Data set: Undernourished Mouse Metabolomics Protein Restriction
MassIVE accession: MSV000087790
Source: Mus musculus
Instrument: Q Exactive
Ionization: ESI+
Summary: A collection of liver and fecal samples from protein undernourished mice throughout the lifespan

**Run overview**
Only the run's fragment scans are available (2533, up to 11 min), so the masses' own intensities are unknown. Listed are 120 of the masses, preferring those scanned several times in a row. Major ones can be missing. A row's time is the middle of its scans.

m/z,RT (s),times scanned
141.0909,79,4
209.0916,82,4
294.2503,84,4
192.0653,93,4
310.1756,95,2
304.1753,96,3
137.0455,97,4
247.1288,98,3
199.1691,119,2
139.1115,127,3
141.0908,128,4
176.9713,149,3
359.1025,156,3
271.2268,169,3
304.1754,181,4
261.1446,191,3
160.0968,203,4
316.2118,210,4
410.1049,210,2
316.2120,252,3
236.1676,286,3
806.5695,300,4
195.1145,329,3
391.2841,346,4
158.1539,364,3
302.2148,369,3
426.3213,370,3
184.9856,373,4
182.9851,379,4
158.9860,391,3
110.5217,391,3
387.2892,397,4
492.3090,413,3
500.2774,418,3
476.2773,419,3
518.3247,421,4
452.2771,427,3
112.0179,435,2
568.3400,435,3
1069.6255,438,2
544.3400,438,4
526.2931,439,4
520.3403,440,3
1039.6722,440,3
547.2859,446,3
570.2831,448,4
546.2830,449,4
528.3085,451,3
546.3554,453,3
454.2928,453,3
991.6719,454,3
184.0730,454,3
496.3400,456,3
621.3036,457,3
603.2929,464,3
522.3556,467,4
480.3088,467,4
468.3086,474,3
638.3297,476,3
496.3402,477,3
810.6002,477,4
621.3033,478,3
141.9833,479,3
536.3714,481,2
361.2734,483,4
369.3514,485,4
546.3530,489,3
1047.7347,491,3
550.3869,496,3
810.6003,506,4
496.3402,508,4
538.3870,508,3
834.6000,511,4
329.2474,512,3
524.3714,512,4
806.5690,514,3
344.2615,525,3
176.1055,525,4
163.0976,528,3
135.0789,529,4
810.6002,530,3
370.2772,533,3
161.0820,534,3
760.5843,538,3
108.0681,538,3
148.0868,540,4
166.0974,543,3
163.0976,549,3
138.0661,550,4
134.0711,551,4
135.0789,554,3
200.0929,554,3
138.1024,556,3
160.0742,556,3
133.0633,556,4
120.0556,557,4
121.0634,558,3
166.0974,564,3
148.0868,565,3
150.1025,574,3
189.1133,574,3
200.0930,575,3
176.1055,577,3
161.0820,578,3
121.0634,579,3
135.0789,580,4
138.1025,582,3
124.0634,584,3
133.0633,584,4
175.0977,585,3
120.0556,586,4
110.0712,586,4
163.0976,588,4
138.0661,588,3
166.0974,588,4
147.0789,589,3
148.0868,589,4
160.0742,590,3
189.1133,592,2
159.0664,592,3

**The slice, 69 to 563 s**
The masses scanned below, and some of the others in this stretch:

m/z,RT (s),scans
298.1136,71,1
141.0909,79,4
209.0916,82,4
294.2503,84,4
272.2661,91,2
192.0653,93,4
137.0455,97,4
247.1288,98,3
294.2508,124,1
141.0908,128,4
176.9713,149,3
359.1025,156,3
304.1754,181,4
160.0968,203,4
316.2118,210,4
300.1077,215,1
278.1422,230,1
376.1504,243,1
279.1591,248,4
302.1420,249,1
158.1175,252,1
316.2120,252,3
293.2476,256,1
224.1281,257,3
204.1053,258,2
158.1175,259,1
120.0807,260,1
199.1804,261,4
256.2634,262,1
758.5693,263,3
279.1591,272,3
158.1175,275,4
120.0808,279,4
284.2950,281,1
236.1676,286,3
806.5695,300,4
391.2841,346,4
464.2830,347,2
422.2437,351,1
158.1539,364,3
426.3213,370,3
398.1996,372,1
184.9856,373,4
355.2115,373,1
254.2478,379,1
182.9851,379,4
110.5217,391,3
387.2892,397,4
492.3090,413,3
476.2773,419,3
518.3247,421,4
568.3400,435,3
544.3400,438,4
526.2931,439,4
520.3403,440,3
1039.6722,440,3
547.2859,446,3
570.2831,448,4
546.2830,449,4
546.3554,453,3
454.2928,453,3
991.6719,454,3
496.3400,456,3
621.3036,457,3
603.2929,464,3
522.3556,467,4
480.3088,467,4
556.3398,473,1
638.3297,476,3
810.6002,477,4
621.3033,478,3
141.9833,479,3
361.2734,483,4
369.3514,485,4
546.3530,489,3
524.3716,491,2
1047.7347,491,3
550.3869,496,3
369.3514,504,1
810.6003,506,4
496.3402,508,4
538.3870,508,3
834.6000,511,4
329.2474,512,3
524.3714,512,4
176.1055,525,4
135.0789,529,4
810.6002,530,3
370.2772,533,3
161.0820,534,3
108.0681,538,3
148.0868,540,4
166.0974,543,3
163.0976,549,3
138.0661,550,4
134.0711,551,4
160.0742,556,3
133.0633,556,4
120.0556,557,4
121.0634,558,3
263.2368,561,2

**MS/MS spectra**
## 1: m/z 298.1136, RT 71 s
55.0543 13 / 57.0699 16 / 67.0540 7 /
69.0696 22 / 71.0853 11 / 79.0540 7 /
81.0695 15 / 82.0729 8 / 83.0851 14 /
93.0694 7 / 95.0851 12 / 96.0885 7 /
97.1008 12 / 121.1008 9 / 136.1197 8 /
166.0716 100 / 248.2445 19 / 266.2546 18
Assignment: Precursor loses C5H8O4 to 166.0716. Low-mass fragments fit 97.1008 C7H13+, 95.0851 C7H11+, 93.0694 C7H9+, 83.0851 C6H11+, 81.0695 C6H9+, 79.0540 C6H7+, 71.0853 C5H11+, 69.0696 C5H9+, 67.0540 C5H7+, 57.0699 C4H9+, 55.0543 C4H7+.

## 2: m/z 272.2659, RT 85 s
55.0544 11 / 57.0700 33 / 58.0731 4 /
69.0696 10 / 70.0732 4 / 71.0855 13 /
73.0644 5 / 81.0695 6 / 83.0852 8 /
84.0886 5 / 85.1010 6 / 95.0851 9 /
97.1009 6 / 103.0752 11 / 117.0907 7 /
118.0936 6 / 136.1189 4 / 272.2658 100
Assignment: Ion C17H35O2+, likely [M+H]+ of C17H34O2; structure open. (p = 0.83) Class: Fatty Acyls. What was isolated is the M+1 isotope of that ion.

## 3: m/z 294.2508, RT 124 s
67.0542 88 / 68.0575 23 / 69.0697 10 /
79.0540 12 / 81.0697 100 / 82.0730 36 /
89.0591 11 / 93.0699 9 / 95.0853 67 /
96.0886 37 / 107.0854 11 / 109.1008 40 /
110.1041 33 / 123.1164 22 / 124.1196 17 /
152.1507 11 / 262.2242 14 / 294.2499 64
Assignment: A weak lead: FA 18:3 methyl ester, C19H32O2, [M+H]+. What was isolated is the M+1 isotope of that ion. (p = 0.51)

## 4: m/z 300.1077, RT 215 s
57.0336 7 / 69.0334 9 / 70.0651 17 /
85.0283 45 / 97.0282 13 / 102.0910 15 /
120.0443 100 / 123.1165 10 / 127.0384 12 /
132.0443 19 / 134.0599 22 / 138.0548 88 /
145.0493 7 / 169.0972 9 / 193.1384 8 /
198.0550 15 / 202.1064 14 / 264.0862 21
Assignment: Composition C13H18NO7+; not identified further. (p = 1.00).
Assigned peaks:
- m/z 57.0336 C3H5O+
- m/z 69.0334 C4H5O+
- m/z 70.0651 C4H8N+
- m/z 85.0283 C4H5O2+
- m/z 97.0282 C5H5O2+
- m/z 102.0910 C5H12NO+ loss of C8H6O6
- m/z 120.0443 C7H6NO+ loss of C6H12O6
- m/z 123.1165 C9H15+ loss of C4H3NO7
- m/z 127.0384 C6H7O3+ loss of C7H11NO4
- m/z 132.0443 C8H6NO+ loss of C5H12O6
- m/z 134.0599 C8H8NO+ loss of C5H10O6
- m/z 138.0548 C7H8NO2+ loss of C6H10O5
- m/z 145.0493 C6H9O4+ loss of C7H9NO3
- m/z 198.0550 C12H8NO2+
- m/z 202.1064 C9H16NO4+ loss of C4H2O3
- m/z 264.0862 C13H14NO5+ loss of 2 H2O

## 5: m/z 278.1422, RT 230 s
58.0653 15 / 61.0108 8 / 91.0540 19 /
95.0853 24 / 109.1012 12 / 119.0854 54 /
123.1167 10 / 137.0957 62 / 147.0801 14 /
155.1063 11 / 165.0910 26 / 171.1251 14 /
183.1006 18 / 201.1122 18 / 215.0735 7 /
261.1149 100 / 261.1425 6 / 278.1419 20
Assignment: Composition C12H24NO4S+; not identified further. (p = 0.99).
Assigned peaks:
- m/z 61.0108 C2H5S+
- m/z 91.0540 C7H7+
- m/z 95.0853 C7H11+ loss of C5H13NO4S
- m/z 109.1012 C8H13+ loss of C4H11NO4S
- m/z 119.0854 C9H11+
- m/z 123.1167 C9H15+ loss of C3H9NO4S
- m/z 137.0957 C9H13O+
- m/z 147.0801 C10H11O+
- m/z 155.1063 C9H15O2+ loss of C3H9NO2S
- m/z 165.0910 C10H13O2+
- m/z 183.1006 C10H15O3+
- m/z 201.1122 C10H17O4+ loss of C2H7NS
- m/z 215.0735 C10H15O3S+
- m/z 261.1149 C12H21O4S+ loss of NH3
- m/z 278.1419 C12H24NO4S+ precursor

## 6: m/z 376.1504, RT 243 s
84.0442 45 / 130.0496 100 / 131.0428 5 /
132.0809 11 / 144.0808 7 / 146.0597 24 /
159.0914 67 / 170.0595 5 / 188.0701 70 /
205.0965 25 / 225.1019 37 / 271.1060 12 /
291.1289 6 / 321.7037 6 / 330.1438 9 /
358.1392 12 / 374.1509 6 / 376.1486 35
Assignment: Ion C18H22N3O6+, likely [M+H]+ of C18H21N3O6; structure open. (p = 0.99). Class: Carboxylic acids and derivatives.
Ranked candidates for C18H21N3O6 [M+H]+:
- CC(=O)NC(CCC(=O)NC(Cc1c[nH]c2ccccc12)C(=O)O)C(=O)O (in silico), p=0.22
- not listed, p=0.78
Assigned peaks:
- m/z 84.0442 C4H6NO+
- m/z 130.0496 C5H8NO3+
- m/z 132.0809 C9H10N+
- m/z 144.0808 C10H10N+
- m/z 146.0597 C9H8NO+
- m/z 159.0914 C10H11N2+
- m/z 170.0595 C11H8NO+
- m/z 188.0701 C11H10NO2+ loss of C7H12N2O4
- m/z 205.0965 C11H13N2O2+ loss of C7H9NO4
- m/z 225.1019 C14H13N2O+ loss of C4H9NO5
- m/z 330.1438 C17H20N3O4+ loss of CH2O2
- m/z 358.1392 C18H20N3O5+ loss of H2O
- m/z 376.1486 C18H22N3O6+ precursor

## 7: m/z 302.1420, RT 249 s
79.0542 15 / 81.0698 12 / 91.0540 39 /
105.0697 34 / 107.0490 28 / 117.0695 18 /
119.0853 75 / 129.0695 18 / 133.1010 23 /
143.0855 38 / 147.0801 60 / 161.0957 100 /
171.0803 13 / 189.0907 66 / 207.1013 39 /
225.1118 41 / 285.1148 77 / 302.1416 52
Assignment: Ion C14H24NO4S+, likely [M+NH4]+ of C14H20O4S; structure open. (p = 0.90).
Assigned peaks:
- m/z 79.0542 C6H7+
- m/z 81.0698 C6H9+
- m/z 91.0540 C7H7+
- m/z 105.0697 C8H9+ loss of C6H15NO4S
- m/z 107.0490 C7H7O+ loss of C7H17NO3S
- m/z 117.0695 C9H9+
- m/z 119.0853 C9H11+ loss of C5H13NO4S
- m/z 129.0695 C10H9+
- m/z 133.1010 C10H13+ loss of C4H11NO4S
- m/z 143.0855 C11H11+
- m/z 147.0801 C10H11O+
- m/z 161.0957 C11H13O+
- m/z 171.0803 C12H11O+
- m/z 189.0907 C12H13O2+
- m/z 207.1013 C12H15O3+
- m/z 225.1118 C12H17O4+ loss of C2H7NS
- m/z 285.1148 C14H21O4S+ loss of NH3
- m/z 302.1416 C14H24NO4S+ precursor

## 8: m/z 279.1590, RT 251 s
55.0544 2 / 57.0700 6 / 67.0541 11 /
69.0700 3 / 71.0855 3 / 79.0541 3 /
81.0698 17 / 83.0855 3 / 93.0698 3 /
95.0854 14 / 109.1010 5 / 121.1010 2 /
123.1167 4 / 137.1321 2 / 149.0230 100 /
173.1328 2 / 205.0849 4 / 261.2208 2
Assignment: Level 3: C16H22O4 | [M+H]+ | Dibutyl phthalate or isomer | O=C(OCCCC)c1ccccc1C(=O)OCCCC.
Assigned peaks:
- m/z 55.0544 C4H7+
- m/z 57.0700 C4H9+
- m/z 67.0541 C5H7+
- m/z 69.0700 C5H9+
- m/z 79.0541 C6H7+
- m/z 81.0698 C6H9+ loss of C10H14O4
- m/z 95.0854 C7H11+ loss of C9H12O4
- m/z 109.1010 C8H13+ loss of C8H10O4
- m/z 121.1010 C9H13+ loss of C7H10O4
- m/z 123.1167 C9H15+ loss of C7H8O4
- m/z 149.0230 C8H5O3+ loss of C8H18O

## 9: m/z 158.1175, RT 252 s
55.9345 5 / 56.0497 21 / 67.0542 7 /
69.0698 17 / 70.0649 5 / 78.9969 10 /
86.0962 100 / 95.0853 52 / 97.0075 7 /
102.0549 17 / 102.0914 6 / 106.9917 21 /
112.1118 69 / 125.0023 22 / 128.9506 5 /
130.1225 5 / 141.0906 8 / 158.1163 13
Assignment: Composition C8H16NO2+; not identified further. (p = 1.00).
Assigned peaks:
- m/z 56.0497 C3H6N+ loss of C5H10O2
- m/z 67.0542 C5H7+ loss of C3H9NO2
- m/z 69.0698 C5H9+ loss of C3H7NO2
- m/z 70.0649 C4H8N+ loss of C4H8O2
- m/z 86.0962 C5H12N+ loss of C3H4O2
- m/z 95.0853 C7H11+ loss of CH5NO2
- m/z 102.0549 C4H8NO2+ loss of C4H8
- m/z 102.0914 C5H12NO+ loss of C3H4O
- m/z 112.1118 C7H14N+ loss of CH2O2
- m/z 130.1225 C7H16NO+ loss of CO
- m/z 141.0906 C8H13O2+ loss of NH3
- m/z 158.1163 C8H16NO2+ precursor

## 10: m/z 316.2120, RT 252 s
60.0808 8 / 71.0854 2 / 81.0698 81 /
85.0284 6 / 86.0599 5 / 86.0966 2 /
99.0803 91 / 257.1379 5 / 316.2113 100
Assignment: Composition C16H30NO5+; not identified further. (p = 0.99).
Assigned peaks:
- m/z 60.0808 C3H10N+
- m/z 81.0698 C6H9+
- m/z 85.0284 C4H5O2+
- m/z 86.0599 C4H8NO+
- m/z 99.0803 C6H11O+
- m/z 257.1379 C13H21O5+ loss of C3H9N
- m/z 316.2113 C16H30NO5+ precursor

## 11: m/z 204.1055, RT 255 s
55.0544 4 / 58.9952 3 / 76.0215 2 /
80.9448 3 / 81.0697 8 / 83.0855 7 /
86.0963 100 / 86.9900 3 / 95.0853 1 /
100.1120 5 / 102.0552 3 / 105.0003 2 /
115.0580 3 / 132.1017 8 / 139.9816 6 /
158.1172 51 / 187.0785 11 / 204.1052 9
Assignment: Composition C9H18NO2S+; not identified further. (p = 0.98). Class: Carboxylic acids and derivatives.
Ranked candidates for C9H17NO2S [M+H]+:
- 2-pentyl-1,3-thiazolidine-4-carboxylic acid, CCCCCC1NC(C(=O)O)CS1, p=0.21
- 2-pentan-2-yl-1,3-thiazolidine-4-carboxylic acid, CCCC(C)C1NC(C(=O)O)CS1, p=0.10
- CCC(C)CC1NC(C(=O)O)CS1 (in silico), p=0.05
- CC(C)CCC1NC(C(=O)O)CS1 (in silico), p=0.04
- not listed, p=0.60
Assigned peaks:
- m/z 55.0544 C4H7+ loss of C5H11NO2S
- m/z 81.0697 C6H9+ loss of C3H9NO2S
- m/z 83.0855 C6H11+ loss of C3H7NO2S
- m/z 86.0963 C5H12N+ loss of C4H6O2S
- m/z 100.1120 C6H14N+ loss of C3H4O2S
- m/z 132.1017 C6H14NO2+ loss of C3H4S
- m/z 158.1172 C8H16NO2+ loss of CH2S
- m/z 187.0785 C9H15O2S+ loss of NH3
- m/z 204.1052 C9H18NO2S+ precursor

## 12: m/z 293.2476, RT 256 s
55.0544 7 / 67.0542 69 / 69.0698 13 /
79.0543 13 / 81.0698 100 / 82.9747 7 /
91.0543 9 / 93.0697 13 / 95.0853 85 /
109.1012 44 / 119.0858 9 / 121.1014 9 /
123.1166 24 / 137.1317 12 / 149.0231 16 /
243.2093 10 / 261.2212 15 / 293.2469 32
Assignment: Composition C19H33O2+; not identified further. (p = 1.00). Class: Fatty Acyls.
Assigned peaks:
- m/z 55.0544 C4H7+
- m/z 67.0542 C5H7+
- m/z 69.0698 C5H9+
- m/z 79.0543 C6H7+
- m/z 81.0698 C6H9+
- m/z 91.0543 C7H7+
- m/z 93.0697 C7H9+
- m/z 95.0853 C7H11+ loss of C12H22O2
- m/z 109.1012 C8H13+ loss of C11H20O2
- m/z 119.0858 C9H11+ loss of C10H22O2
- m/z 121.1014 C9H13+ loss of C10H20O2
- m/z 123.1166 C9H15+ loss of C10H18O2
- m/z 137.1317 C10H17+ loss of C9H16O2
- m/z 243.2093 C18H27+
- m/z 261.2212 C18H29O+ loss of CH4O
- m/z 293.2469 C19H33O2+ precursor

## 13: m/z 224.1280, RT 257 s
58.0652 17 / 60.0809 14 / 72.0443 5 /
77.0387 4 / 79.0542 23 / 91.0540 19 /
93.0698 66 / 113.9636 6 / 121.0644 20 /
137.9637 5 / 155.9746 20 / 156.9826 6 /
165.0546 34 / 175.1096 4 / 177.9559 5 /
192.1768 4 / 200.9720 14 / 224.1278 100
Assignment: Composition C12H18NO3+; not identified further. (p = 1.00).
Assigned peaks:
- m/z 58.0652 C3H8N+ loss of C9H10O3
- m/z 60.0809 C3H10N+ loss of C9H8O3
- m/z 72.0443 C3H6NO+ loss of C9H12O2
- m/z 77.0387 C6H5+ loss of C6H13NO3
- m/z 79.0542 C6H7+ loss of C6H11NO3
- m/z 91.0540 C7H7+ loss of C5H11NO3
- m/z 93.0698 C7H9+ loss of C5H9NO3
- m/z 121.0644 C8H9O+ loss of C4H9NO2
- m/z 165.0546 C9H9O3+ loss of C3H9N
- m/z 224.1278 C12H18NO3+ precursor

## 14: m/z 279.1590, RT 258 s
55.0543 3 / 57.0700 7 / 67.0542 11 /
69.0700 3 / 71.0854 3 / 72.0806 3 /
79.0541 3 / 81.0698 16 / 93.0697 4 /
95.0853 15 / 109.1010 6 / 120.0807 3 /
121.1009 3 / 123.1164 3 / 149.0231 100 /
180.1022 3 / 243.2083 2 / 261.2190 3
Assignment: Formula C16H22O4, ion [M+H]+. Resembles Dibutyl phthalate (CCCCOC(=O)c1ccccc1C(=O)OCCCC) but not peak for peak; possibly an isomer. Belongs to Benzene and substituted derivatives.
Assigned peaks:
- m/z 55.0543 C4H7+
- m/z 57.0700 C4H9+
- m/z 67.0542 C5H7+
- m/z 69.0700 C5H9+
- m/z 79.0541 C6H7+
- m/z 81.0698 C6H9+ loss of C10H14O4
- m/z 95.0853 C7H11+ loss of C9H12O4
- m/z 109.1010 C8H13+ loss of C8H10O4
- m/z 121.1009 C9H13+ loss of C7H10O4
- m/z 123.1164 C9H15+ loss of C7H8O4
- m/z 149.0231 C8H5O3+ loss of C8H18O

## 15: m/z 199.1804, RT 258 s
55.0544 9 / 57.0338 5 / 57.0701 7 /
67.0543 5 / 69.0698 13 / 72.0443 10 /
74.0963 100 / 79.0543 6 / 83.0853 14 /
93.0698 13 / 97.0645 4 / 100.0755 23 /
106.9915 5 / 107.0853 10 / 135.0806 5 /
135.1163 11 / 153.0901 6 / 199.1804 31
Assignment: Ion C11H23N2O+, likely [M+H]+ of C11H22N2O; structure open. (p = 0.94).
Ranked candidates for C11H22N2O [M+H]+:
- 3-cyclohexyl-1,1-diethylurea, CCN(CC)C(=O)NC1CCCCC1, p=0.32
- not listed, p=0.68
Assigned peaks:
- m/z 55.0544 C4H7+ loss of C7H16N2O
- m/z 57.0338 C3H5O+ loss of C8H18N2
- m/z 57.0701 C4H9+ loss of C7H14N2O
- m/z 67.0543 C5H7+ loss of C6H16N2O
- m/z 69.0698 C5H9+ loss of C6H14N2O
- m/z 72.0443 C3H6NO+ loss of C8H17N
- m/z 74.0963 C4H12N+ loss of C7H11NO
- m/z 79.0543 C6H7+
- m/z 83.0853 C6H11+ loss of C5H12N2O
- m/z 93.0698 C7H9+
- m/z 97.0645 C6H9O+ loss of C5H14N2
- m/z 100.0755 C5H10NO+ loss of C6H13N
- m/z 107.0853 C8H11+
- m/z 135.1163 C10H15+
- m/z 199.1804 C11H23N2O+ precursor

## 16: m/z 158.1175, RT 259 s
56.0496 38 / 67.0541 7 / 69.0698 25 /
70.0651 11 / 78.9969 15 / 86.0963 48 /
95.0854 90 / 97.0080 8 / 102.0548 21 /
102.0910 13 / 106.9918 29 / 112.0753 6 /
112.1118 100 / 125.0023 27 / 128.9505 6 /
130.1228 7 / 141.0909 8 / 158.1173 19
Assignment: Composition C8H16NO2+; not identified further. (p = 1.00).
Ranked candidates for C8H15NO2 [M+H]+:
- 2-aminooct-4-enoic acid, CCCC=CCC(N)C(=O)O, p=0.13
- 2-amino-6-methylhept-5-enoic acid, CC(C)=CCCC(N)C(=O)O, p=0.03
- not listed, p=0.84
Assigned peaks:
- m/z 56.0496 C3H6N+ loss of C5H10O2
- m/z 67.0541 C5H7+ loss of C3H9NO2
- m/z 69.0698 C5H9+ loss of C3H7NO2
- m/z 70.0651 C4H8N+ loss of C4H8O2
- m/z 86.0963 C5H12N+ loss of C3H4O2
- m/z 95.0854 C7H11+ loss of CH5NO2
- m/z 102.0548 C4H8NO2+ loss of C4H8
- m/z 102.0910 C5H12NO+ loss of C3H4O
- m/z 112.0753 C6H10NO+ loss of C2H6O
- m/z 112.1118 C7H14N+ loss of CH2O2
- m/z 130.1228 C7H16NO+ loss of CO
- m/z 141.0909 C8H13O2+ loss of NH3
- m/z 158.1173 C8H16NO2+ precursor

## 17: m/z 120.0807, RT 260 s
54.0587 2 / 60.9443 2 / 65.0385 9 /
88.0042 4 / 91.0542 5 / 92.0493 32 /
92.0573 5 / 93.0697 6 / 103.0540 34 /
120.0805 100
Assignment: Composition C8H10N+; not identified further. (p = 1.00).
Assigned peaks:
- m/z 65.0385 C5H5+ loss of C3H5N
- m/z 91.0542 C7H7+ loss of CH3N
- m/z 92.0493 C6H6N+ loss of C2H4
- m/z 93.0697 C7H9+ loss of HCN
- m/z 103.0540 C8H7+ loss of NH3
- m/z 120.0805 C8H10N+ precursor

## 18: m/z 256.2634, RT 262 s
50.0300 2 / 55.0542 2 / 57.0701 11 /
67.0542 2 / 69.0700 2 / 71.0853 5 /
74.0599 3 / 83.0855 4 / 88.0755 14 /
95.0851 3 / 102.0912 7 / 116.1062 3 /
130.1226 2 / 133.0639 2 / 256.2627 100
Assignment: Putatively Palmitamide (C16H33NO, [M+H]+): CCCCCCCCCCCCCCCC(N)=O The spectrum does not place double bonds or branches.
Assigned peaks:
- m/z 55.0542 C4H7+
- m/z 57.0701 C4H9+ loss of C12H25NO
- m/z 67.0542 C5H7+
- m/z 69.0700 C5H9+ loss of C11H25NO
- m/z 71.0853 C5H11+ loss of C11H23NO
- m/z 74.0599 C3H8NO+ loss of C13H26
- m/z 83.0855 C6H11+ loss of C10H23NO
- m/z 88.0755 C4H10NO+ loss of C12H24
- m/z 95.0851 C7H11+
- m/z 102.0912 C5H12NO+ loss of C11H22
- m/z 116.1062 C6H14NO+ loss of C10H20
- m/z 130.1226 C7H16NO+ loss of C9H18
- m/z 256.2627 C16H34NO+ precursor

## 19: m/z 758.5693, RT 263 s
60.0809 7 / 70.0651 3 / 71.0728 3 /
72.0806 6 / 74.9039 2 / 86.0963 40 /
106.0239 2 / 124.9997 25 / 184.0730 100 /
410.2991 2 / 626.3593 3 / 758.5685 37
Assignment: Fragments are those of a phosphatidylcholine. Mass fits PC 34:2, C42H80NO8P, as [M+H]+.
Assigned peaks:
- m/z 60.0809 C3H10N+
- m/z 72.0806 C4H10N+
- m/z 86.0963 C5H12N+
- m/z 124.9997 C2H6O4P+
- m/z 184.0730 C5H15NO4P+
- m/z 758.5685 C42H81NO8P+ precursor

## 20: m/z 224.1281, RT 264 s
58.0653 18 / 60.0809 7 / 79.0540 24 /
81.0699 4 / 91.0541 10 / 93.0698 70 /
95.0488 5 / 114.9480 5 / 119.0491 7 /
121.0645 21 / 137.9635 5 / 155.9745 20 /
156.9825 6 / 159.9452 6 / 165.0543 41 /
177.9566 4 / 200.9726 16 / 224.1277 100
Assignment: Composition C12H18NO3+; not identified further. (p = 1.00).
Assigned peaks:
- m/z 58.0653 C3H8N+ loss of C9H10O3
- m/z 60.0809 C3H10N+ loss of C9H8O3
- m/z 79.0540 C6H7+ loss of C6H11NO3
- m/z 81.0699 C6H9+ loss of C6H9NO3
- m/z 91.0541 C7H7+ loss of C5H11NO3
- m/z 93.0698 C7H9+ loss of C5H9NO3
- m/z 95.0488 C6H7O+ loss of C6H11NO2
- m/z 119.0491 C8H7O+ loss of C4H11NO2
- m/z 121.0645 C8H9O+ loss of C4H9NO2
- m/z 165.0543 C9H9O3+ loss of C3H9N
- m/z 224.1277 C12H18NO3+ precursor

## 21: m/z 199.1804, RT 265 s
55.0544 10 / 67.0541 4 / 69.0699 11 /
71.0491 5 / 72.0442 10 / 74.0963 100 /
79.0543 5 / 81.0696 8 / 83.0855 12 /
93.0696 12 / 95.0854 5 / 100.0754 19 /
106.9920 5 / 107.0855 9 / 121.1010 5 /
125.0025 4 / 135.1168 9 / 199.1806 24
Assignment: Ion C11H23N2O+, likely [M+H]+ of C11H22N2O; structure open. (p = 0.91). Class: Organic carbonic acids and derivatives.
Ranked candidates for C11H22N2O [M+H]+:
- 3-cyclohexyl-1,1-diethylurea, CCN(CC)C(=O)NC1CCCCC1, p=0.20
- not listed, p=0.80
Assigned peaks:
- m/z 55.0544 C4H7+ loss of C7H16N2O
- m/z 67.0541 C5H7+ loss of C6H16N2O
- m/z 69.0699 C5H9+ loss of C6H14N2O
- m/z 71.0491 C4H7O+ loss of C7H16N2
- m/z 72.0442 C3H6NO+ loss of C8H17N
- m/z 74.0963 C4H12N+ loss of C7H11NO
- m/z 79.0543 C6H7+
- m/z 81.0696 C6H9+ loss of C5H14N2O
- m/z 83.0855 C6H11+ loss of C5H12N2O
- m/z 93.0696 C7H9+
- m/z 95.0854 C7H11+ loss of C4H12N2O
- m/z 100.0754 C5H10NO+ loss of C6H13N
- m/z 107.0855 C8H11+
- m/z 121.1010 C9H13+
- m/z 135.1168 C10H15+
- m/z 199.1806 C11H23N2O+ precursor

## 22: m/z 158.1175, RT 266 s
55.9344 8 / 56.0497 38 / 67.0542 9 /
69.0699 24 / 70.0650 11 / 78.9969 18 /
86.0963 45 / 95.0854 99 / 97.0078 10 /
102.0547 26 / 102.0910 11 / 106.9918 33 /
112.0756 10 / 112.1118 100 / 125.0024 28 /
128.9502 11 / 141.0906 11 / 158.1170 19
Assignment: Composition C8H16NO2+; not identified further. (p = 1.00).
Ranked candidates for C8H15NO2 [M+H]+:
- 2-aminooct-4-enoic acid, CCCC=CCC(N)C(=O)O, p=0.13
- 2-amino-6-methylhept-5-enoic acid, CC(C)=CCCC(N)C(=O)O, p=0.03
- not listed, p=0.84
Assigned peaks:
- m/z 56.0497 C3H6N+ loss of C5H10O2
- m/z 67.0542 C5H7+ loss of C3H9NO2
- m/z 69.0699 C5H9+ loss of C3H7NO2
- m/z 70.0650 C4H8N+ loss of C4H8O2
- m/z 86.0963 C5H12N+ loss of C3H4O2
- m/z 95.0854 C7H11+ loss of CH5NO2
- m/z 102.0547 C4H8NO2+ loss of C4H8
- m/z 102.0910 C5H12NO+ loss of C3H4O
- m/z 112.0756 C6H10NO+ loss of C2H6O
- m/z 112.1118 C7H14N+ loss of CH2O2
- m/z 141.0906 C8H13O2+ loss of NH3
- m/z 158.1170 C8H16NO2+ precursor

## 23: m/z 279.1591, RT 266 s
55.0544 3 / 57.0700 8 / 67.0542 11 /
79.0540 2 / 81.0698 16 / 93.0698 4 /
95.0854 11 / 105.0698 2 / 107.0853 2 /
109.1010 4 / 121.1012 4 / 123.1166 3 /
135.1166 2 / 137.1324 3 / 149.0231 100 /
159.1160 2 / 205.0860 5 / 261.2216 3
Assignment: C16H22O4, [M+H]+: Dibutyl phthalate or an isomer (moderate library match). CCCCOC(=O)c1ccccc1C(=O)OCCCC.
Assigned peaks:
- m/z 55.0544 C4H7+
- m/z 57.0700 C4H9+
- m/z 67.0542 C5H7+
- m/z 79.0540 C6H7+
- m/z 81.0698 C6H9+ loss of C10H14O4
- m/z 95.0854 C7H11+ loss of C9H12O4
- m/z 105.0698 C8H9+ loss of C8H14O4
- m/z 109.1010 C8H13+ loss of C8H10O4
- m/z 121.1012 C9H13+ loss of C7H10O4
- m/z 123.1166 C9H15+ loss of C7H8O4
- m/z 135.1166 C10H15+ loss of C6H8O4
- m/z 149.0231 C8H5O3+ loss of C8H18O

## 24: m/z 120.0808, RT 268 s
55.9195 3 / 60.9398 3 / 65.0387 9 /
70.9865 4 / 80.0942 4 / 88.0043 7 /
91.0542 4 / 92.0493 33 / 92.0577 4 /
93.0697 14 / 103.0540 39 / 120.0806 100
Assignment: Composition C8H10N+; not identified further. (p = 1.00).
Assigned peaks:
- m/z 65.0387 C5H5+ loss of C3H5N
- m/z 91.0542 C7H7+ loss of CH3N
- m/z 92.0493 C6H6N+ loss of C2H4
- m/z 93.0697 C7H9+ loss of HCN
- m/z 103.0540 C8H7+ loss of NH3
- m/z 120.0806 C8H10N+ precursor

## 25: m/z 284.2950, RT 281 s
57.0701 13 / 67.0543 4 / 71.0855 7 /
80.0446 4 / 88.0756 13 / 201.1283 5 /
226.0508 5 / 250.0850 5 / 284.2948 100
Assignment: Ion C18H38NO+, likely [M+H]+ of C18H37NO; structure open. (p = 0.92).
Ranked candidates for C18H37NO [M+H]+:
- 4-tetradecylmorpholine, CCCCCCCCCCCCCCN1CCOCC1, p=0.30
- not listed, p=0.70
Assigned peaks:
- m/z 57.0701 C4H9+
- m/z 67.0543 C5H7+
- m/z 71.0855 C5H11+
- m/z 88.0756 C4H10NO+ loss of C14H28
- m/z 284.2948 C18H38NO+ precursor

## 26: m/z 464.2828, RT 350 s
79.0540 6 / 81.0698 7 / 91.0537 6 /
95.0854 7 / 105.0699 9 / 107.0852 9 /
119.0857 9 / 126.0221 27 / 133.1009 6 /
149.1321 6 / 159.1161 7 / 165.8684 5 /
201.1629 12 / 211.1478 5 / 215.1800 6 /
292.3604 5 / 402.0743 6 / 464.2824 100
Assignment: Likely Taurochenodeoxycholic acid, CC(CCC(=O)NCCS(=O)(=O)O)C1CCC2C3C(O)CC4CC(O)CCC4(C)C3CCC12C or a close isomer (C26H45NO6S, [M+H-2H2O]+). (p = 0.82). Class: Steroids and steroid derivatives.
Assigned peaks:
- m/z 79.0540 C6H7+
- m/z 81.0698 C6H9+
- m/z 91.0537 C7H7+
- m/z 95.0854 C7H11+
- m/z 105.0699 C8H9+
- m/z 107.0852 C8H11+
- m/z 119.0857 C9H11+
- m/z 126.0221 C2H8NO3S+
- m/z 133.1009 C10H13+
- m/z 149.1321 C11H17+
- m/z 159.1161 C12H15+
- m/z 201.1629 C15H21+
- m/z 211.1478 C16H19+
- m/z 215.1800 C16H23+
- m/z 464.2824 C26H42NO4S+ precursor

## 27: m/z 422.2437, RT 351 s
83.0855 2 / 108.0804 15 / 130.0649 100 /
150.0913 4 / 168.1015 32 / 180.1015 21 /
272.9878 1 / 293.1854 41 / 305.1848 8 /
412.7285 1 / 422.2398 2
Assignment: Ion C25H32N3O3+, likely [M+H]+ of C25H31N3O3; structure open. (p = 0.89).
Assigned peaks:
- m/z 108.0804 C7H10N+
- m/z 130.0649 C9H8N+
- m/z 150.0913 C9H12NO+
- m/z 168.1015 C9H14NO2+
- m/z 180.1015 C10H14NO2+
- m/z 293.1854 C16H25N2O3+ loss of C9H7N
- m/z 305.1848 C17H25N2O3+ loss of C8H7N
- m/z 422.2398 C25H32N3O3+ precursor

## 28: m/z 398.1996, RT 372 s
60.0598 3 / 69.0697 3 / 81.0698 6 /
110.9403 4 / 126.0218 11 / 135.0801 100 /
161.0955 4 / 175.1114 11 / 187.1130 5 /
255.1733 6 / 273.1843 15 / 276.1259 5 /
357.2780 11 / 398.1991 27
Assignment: Candidate ion formulas, none certain: C20H32NO5S+ 0.81. If right, neutral C20H31NO5S, [M+H]+. If C20H32NO5S+: assigned ions: 276.1259 C12H22NO4S+, 273.1843 C18H25O2+, 255.1733 C18H23O+, 175.1114 C12H15O+, 135.0801 C9H11O+, 126.0218 C2H8NO3S+, 81.0698 C6H9+.

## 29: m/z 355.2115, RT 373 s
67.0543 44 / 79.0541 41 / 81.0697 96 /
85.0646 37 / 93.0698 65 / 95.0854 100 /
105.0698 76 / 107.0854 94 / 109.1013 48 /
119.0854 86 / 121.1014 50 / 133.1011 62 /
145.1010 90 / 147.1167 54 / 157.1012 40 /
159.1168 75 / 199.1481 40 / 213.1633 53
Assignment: Composition C19H31O6+; not identified further. (p = 0.98).
Assigned peaks:
- m/z 67.0543 C5H7+
- m/z 79.0541 C6H7+
- m/z 81.0697 C6H9+
- m/z 85.0646 C5H9O+
- m/z 93.0698 C7H9+
- m/z 95.0854 C7H11+
- m/z 105.0698 C8H9+
- m/z 107.0854 C8H11+
- m/z 109.1013 C8H13+
- m/z 119.0854 C9H11+
- m/z 121.1014 C9H13+
- m/z 133.1011 C10H13+
- m/z 145.1010 C11H13+
- m/z 147.1167 C11H15+
- m/z 157.1012 C12H13+
- m/z 159.1168 C12H15+ loss of C7H16O6
- m/z 213.1633 C16H21+

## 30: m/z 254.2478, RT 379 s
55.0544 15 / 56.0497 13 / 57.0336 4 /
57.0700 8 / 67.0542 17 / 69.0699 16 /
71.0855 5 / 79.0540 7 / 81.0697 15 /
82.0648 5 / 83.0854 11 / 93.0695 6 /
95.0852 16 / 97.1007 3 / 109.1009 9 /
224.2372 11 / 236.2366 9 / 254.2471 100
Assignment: Level 3: related to the [M+H]+ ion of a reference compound, CCCCCCCCCCCCCC(=O)CN, with +C (+12.0000 Da). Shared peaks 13, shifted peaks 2. That gives C16H31NO ([M+H]+). The formula is firmer than the structure.
Assigned peaks:
- m/z 55.0544 C4H7+ loss of C12H25NO
- m/z 56.0497 C3H6N+ loss of C13H26O
- m/z 57.0700 C4H9+ loss of C12H23NO
- m/z 67.0542 C5H7+ loss of C11H25NO
- m/z 69.0699 C5H9+ loss of C11H23NO
- m/z 71.0855 C5H11+ loss of C11H21NO
- m/z 79.0540 C6H7+
- m/z 81.0697 C6H9+ loss of C10H23NO
- m/z 82.0648 C5H8N+ loss of C11H24O
- m/z 83.0854 C6H11+ loss of C10H21NO
- m/z 93.0695 C7H9+
- m/z 95.0852 C7H11+ loss of C9H21NO
- m/z 97.1007 C7H13+ loss of C9H19NO
- m/z 109.1009 C8H13+ loss of C8H19NO
- m/z 224.2372 C15H30N+ loss of CH2O
- m/z 236.2366 C16H30N+ loss of H2O
- m/z 254.2471 C16H32NO+ precursor

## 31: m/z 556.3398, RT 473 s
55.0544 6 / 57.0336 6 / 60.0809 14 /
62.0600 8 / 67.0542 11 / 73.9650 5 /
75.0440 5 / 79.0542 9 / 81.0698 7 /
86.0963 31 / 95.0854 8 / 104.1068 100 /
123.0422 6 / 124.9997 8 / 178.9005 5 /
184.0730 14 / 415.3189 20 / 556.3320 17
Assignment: Best ion formula, uncertain: C29H51NO7P+. (p = 0.62). Class: Glycerophospholipids.
Assigned peaks:
- m/z 55.0544 C4H7+
- m/z 57.0336 C3H5O+
- m/z 60.0809 C3H10N+
- m/z 62.0600 C2H8NO+
- m/z 67.0542 C5H7+
- m/z 75.0440 C3H7O2+
- m/z 79.0542 C6H7+
- m/z 81.0698 C6H9+
- m/z 86.0963 C5H12N+
- m/z 95.0854 C7H11+
- m/z 104.1068 C5H14NO+
- m/z 124.9997 C2H6O4P+
- m/z 184.0730 C5H15NO4P+
- m/z 415.3189 C27H43O3+ loss of C2H8NO4P
- m/z 556.3320 C29H51NO7P+ precursor

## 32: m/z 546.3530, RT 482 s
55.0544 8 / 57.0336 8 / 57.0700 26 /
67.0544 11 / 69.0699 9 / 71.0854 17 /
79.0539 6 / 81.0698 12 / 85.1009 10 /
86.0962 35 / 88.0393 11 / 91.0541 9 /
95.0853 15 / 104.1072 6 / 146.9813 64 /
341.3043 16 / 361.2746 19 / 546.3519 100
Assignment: Likely the lipid PC O-18:0 (C26H54NO7P, [M+Na]+). (p = 0.83).
Assigned peaks:
- m/z 55.0544 C4H7+
- m/z 57.0336 C3H5O+
- m/z 57.0700 C4H9+
- m/z 67.0544 C5H7+
- m/z 69.0699 C5H9+
- m/z 71.0854 C5H11+
- m/z 79.0539 C6H7+
- m/z 81.0698 C6H9+
- m/z 85.1009 C6H13+
- m/z 86.0962 C5H12N+
- m/z 88.0393 C3H6NO2+
- m/z 91.0541 C7H7+
- m/z 95.0853 C7H11+
- m/z 104.1072 C5H14NO+
- m/z 146.9813 C2H5NaO4P+
- m/z 341.3043 C21H41O3+
- m/z 546.3519 C26H54NNaO7P+ precursor

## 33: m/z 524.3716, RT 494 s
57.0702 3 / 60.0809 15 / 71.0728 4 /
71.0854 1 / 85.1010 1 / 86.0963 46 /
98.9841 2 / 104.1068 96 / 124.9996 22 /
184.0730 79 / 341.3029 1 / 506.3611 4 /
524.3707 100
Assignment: Comes out with scan 32, and together they fit one molecule, C26H54NO7P, as [M+Na]+ there and [M+H]+ here. Fragments are those of a lysophosphatidylcholine. Mass fits LPC 18:0, C26H54NO7P, as [M+H]+. The spectrum gives chain length, not branching or attachment site.
Assigned peaks:
- m/z 60.0809 C3H10N+
- m/z 86.0963 C5H12N+
- m/z 104.1068 C5H14NO+
- m/z 124.9996 C2H6O4P+
- m/z 184.0730 C5H15NO4P+
- m/z 506.3611 C26H53NO6P+ loss of H2O
- m/z 524.3707 C26H55NO7P+ precursor

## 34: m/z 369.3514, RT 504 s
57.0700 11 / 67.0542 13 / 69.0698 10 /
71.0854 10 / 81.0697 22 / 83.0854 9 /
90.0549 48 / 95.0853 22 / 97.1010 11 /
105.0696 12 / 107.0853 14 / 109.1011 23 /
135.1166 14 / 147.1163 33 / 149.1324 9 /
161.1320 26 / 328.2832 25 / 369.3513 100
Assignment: Composition C27H45+; not identified further. (p = 0.93). Class: Steroids and steroid derivatives.
Assigned peaks:
- m/z 57.0700 C4H9+
- m/z 67.0542 C5H7+
- m/z 69.0698 C5H9+
- m/z 71.0854 C5H11+
- m/z 81.0697 C6H9+
- m/z 83.0854 C6H11+
- m/z 95.0853 C7H11+
- m/z 97.1010 C7H13+
- m/z 105.0696 C8H9+
- m/z 107.0853 C8H11+
- m/z 109.1011 C8H13+
- m/z 135.1166 C10H15+
- m/z 147.1163 C11H15+
- m/z 149.1324 C11H17+
- m/z 161.1320 C12H17+
- m/z 369.3513 C27H45+ precursor

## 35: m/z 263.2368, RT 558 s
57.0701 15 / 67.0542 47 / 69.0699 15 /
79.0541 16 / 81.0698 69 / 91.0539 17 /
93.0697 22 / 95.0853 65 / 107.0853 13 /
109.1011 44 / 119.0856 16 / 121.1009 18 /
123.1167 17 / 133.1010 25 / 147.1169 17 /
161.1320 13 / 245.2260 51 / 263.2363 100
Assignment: Composition C18H31O+; not identified further. (p = 1.00).
Assigned peaks:
- m/z 57.0701 C4H9+
- m/z 67.0542 C5H7+ loss of C13H24O
- m/z 69.0699 C5H9+ loss of C13H22O
- m/z 79.0541 C6H7+ loss of C12H24O
- m/z 81.0698 C6H9+ loss of C12H22O
- m/z 91.0539 C7H7+ loss of C11H24O
- m/z 93.0697 C7H9+ loss of C11H22O
- m/z 95.0853 C7H11+ loss of C11H20O
- m/z 107.0853 C8H11+ loss of C10H20O
- m/z 109.1011 C8H13+ loss of C10H18O
- m/z 119.0856 C9H11+ loss of C9H20O
- m/z 121.1009 C9H13+ loss of C9H18O
- m/z 123.1167 C9H15+ loss of C9H16O
- m/z 133.1010 C10H13+ loss of C8H18O
- m/z 147.1169 C11H15+ loss of C7H16O
- m/z 161.1320 C12H17+ loss of C6H14O
- m/z 245.2260 C18H29+ loss of H2O
- m/z 263.2363 C18H31O+ precursor

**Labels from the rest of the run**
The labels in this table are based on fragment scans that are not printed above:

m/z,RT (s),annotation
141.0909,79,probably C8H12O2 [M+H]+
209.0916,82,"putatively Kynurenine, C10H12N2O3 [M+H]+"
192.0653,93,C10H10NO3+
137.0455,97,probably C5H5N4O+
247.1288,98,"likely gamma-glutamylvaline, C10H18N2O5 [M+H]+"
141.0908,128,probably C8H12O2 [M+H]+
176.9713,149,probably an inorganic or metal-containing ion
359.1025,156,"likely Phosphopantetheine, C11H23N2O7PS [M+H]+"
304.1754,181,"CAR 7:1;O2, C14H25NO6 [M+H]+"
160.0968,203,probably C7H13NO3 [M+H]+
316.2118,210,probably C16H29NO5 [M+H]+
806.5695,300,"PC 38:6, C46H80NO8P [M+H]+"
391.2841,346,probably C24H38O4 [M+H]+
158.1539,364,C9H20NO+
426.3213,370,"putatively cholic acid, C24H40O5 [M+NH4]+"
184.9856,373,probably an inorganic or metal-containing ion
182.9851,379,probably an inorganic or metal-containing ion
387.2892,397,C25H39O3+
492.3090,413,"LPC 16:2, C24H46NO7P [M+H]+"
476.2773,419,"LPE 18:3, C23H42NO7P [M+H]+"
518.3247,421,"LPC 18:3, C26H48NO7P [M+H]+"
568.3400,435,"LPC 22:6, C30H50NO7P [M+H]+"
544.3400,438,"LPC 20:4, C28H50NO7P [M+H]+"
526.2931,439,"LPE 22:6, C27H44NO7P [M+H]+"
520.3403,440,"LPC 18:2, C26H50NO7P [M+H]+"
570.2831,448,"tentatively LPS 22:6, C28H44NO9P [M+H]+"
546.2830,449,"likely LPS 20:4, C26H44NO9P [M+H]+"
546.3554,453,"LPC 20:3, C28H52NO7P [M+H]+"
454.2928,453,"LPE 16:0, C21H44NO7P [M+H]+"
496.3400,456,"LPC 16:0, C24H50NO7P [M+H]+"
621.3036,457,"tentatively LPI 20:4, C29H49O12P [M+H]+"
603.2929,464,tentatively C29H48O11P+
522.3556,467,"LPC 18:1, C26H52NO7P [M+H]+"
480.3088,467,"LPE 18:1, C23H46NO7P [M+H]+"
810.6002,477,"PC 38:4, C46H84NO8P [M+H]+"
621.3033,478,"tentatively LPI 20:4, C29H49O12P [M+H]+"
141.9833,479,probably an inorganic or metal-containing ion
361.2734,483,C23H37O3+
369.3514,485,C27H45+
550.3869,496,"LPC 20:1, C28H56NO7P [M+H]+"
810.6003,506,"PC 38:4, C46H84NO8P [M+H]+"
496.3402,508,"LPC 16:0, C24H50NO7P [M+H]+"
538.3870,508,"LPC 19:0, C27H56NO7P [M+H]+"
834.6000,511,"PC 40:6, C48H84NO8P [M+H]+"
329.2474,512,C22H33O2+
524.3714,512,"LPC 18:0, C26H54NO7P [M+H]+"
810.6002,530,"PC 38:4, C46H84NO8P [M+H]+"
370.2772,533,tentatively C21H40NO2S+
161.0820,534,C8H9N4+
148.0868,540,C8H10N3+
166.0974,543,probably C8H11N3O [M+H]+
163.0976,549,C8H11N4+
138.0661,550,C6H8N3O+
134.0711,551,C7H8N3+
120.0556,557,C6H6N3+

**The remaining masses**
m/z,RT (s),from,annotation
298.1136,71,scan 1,not assigned
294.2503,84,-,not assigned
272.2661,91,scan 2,perhaps an isotope peak of C17H35O2+
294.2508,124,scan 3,perhaps an isotope peak of C19H33O2+
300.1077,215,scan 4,C13H18NO7+
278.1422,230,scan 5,C12H24NO4S+
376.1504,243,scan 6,probably C18H21N3O6 [M+H]+
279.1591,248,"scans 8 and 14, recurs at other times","tentatively Dibutyl phthalate or an isomer, C16H22O4 [M+H]+, usually a lab contaminant (perhaps background, or a peak's tail)"
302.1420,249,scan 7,probably C14H20O4S [M+NH4]+
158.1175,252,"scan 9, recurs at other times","C8H16NO2+ (perhaps background, or a peak's tail)"
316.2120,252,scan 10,C16H30NO5+
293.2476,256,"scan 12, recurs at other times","C19H33O2+ (perhaps background, or a peak's tail)"
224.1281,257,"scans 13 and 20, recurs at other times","C12H18NO3+ (perhaps background, or a peak's tail)"
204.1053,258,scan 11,C9H18NO2S+
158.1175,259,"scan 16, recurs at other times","C8H16NO2+ (perhaps background, or a peak's tail)"
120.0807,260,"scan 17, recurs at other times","C8H10N+ (perhaps background, or a peak's tail)"
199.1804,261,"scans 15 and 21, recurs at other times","probably C11H22N2O [M+H]+ (perhaps background, or a peak's tail)"
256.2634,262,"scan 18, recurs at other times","putatively Palmitamide or an isomer, C16H33NO [M+H]+, usually a lab contaminant (perhaps background, or a peak's tail)"
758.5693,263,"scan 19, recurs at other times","PC 34:2, C42H80NO8P [M+H]+ (perhaps background, or a peak's tail)"
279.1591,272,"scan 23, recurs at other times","tentatively Dibutyl phthalate or an isomer, C16H22O4 [M+H]+, usually a lab contaminant (perhaps background, or a peak's tail)"
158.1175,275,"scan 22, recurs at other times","C8H16NO2+ (perhaps background, or a peak's tail)"
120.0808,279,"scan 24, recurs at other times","C8H10N+ (perhaps background, or a peak's tail)"
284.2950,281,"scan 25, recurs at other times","probably C18H37NO [M+H]+ (perhaps background, or a peak's tail)"
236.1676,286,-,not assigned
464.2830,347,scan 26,"likely Taurochenodeoxycholic acid or an isomer, C26H45NO6S [M+H-2H2O]+"
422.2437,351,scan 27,probably C25H31N3O3 [M+H]+
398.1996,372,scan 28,not assigned
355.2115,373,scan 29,C19H31O6+
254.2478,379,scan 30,probably C16H31NO [M+H]+
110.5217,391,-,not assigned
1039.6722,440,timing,probably [2M+H]+ of the molecule that gives 520.3403 (LPC 18:2)
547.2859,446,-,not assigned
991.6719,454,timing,probably [2M+H]+ of the molecule that gives 496.3400 (LPC 16:0)
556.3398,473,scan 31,tentatively C29H51NO7P+
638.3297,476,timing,probably [M+NH4]+ of the molecule that gives 621.3033 (tentatively LPI 20:4)
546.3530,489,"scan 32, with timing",probably [M+Na]+ of the molecule that gives 524.3716 (LPC 18:0)
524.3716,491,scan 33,"LPC 18:0, C26H54NO7P [M+H]+"
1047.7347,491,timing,probably [2M+H]+ of the molecule that gives 524.3716 (LPC 18:0)
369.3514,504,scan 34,C27H45+
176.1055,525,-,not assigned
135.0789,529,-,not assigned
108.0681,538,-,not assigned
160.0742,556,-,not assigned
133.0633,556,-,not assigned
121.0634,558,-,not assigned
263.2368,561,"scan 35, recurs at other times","C18H31O+ (perhaps background, or a peak's tail)"

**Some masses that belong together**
- At 440 s, 2 masses probably come from one molecule, LPC 18:2 (C26H50NO7P): 520.3403 [M+H]+ and 1039.6722 [2M+H]+.
- At 456 s, 2 masses probably come from one molecule, LPC 16:0 (C24H50NO7P): 496.3400 [M+H]+ and 991.6719 [2M+H]+.
- At 478 s, 2 masses probably come from one molecule, tentatively LPI 20:4 (C29H49O12P): 621.3033 [M+H]+ and 638.3297 [M+NH4]+.
- At 491 s, 3 masses probably come from one molecule, LPC 18:0 (C26H54NO7P): 524.3716 [M+H]+, 546.3530 [M+Na]+ and 1047.7347 [2M+H]+.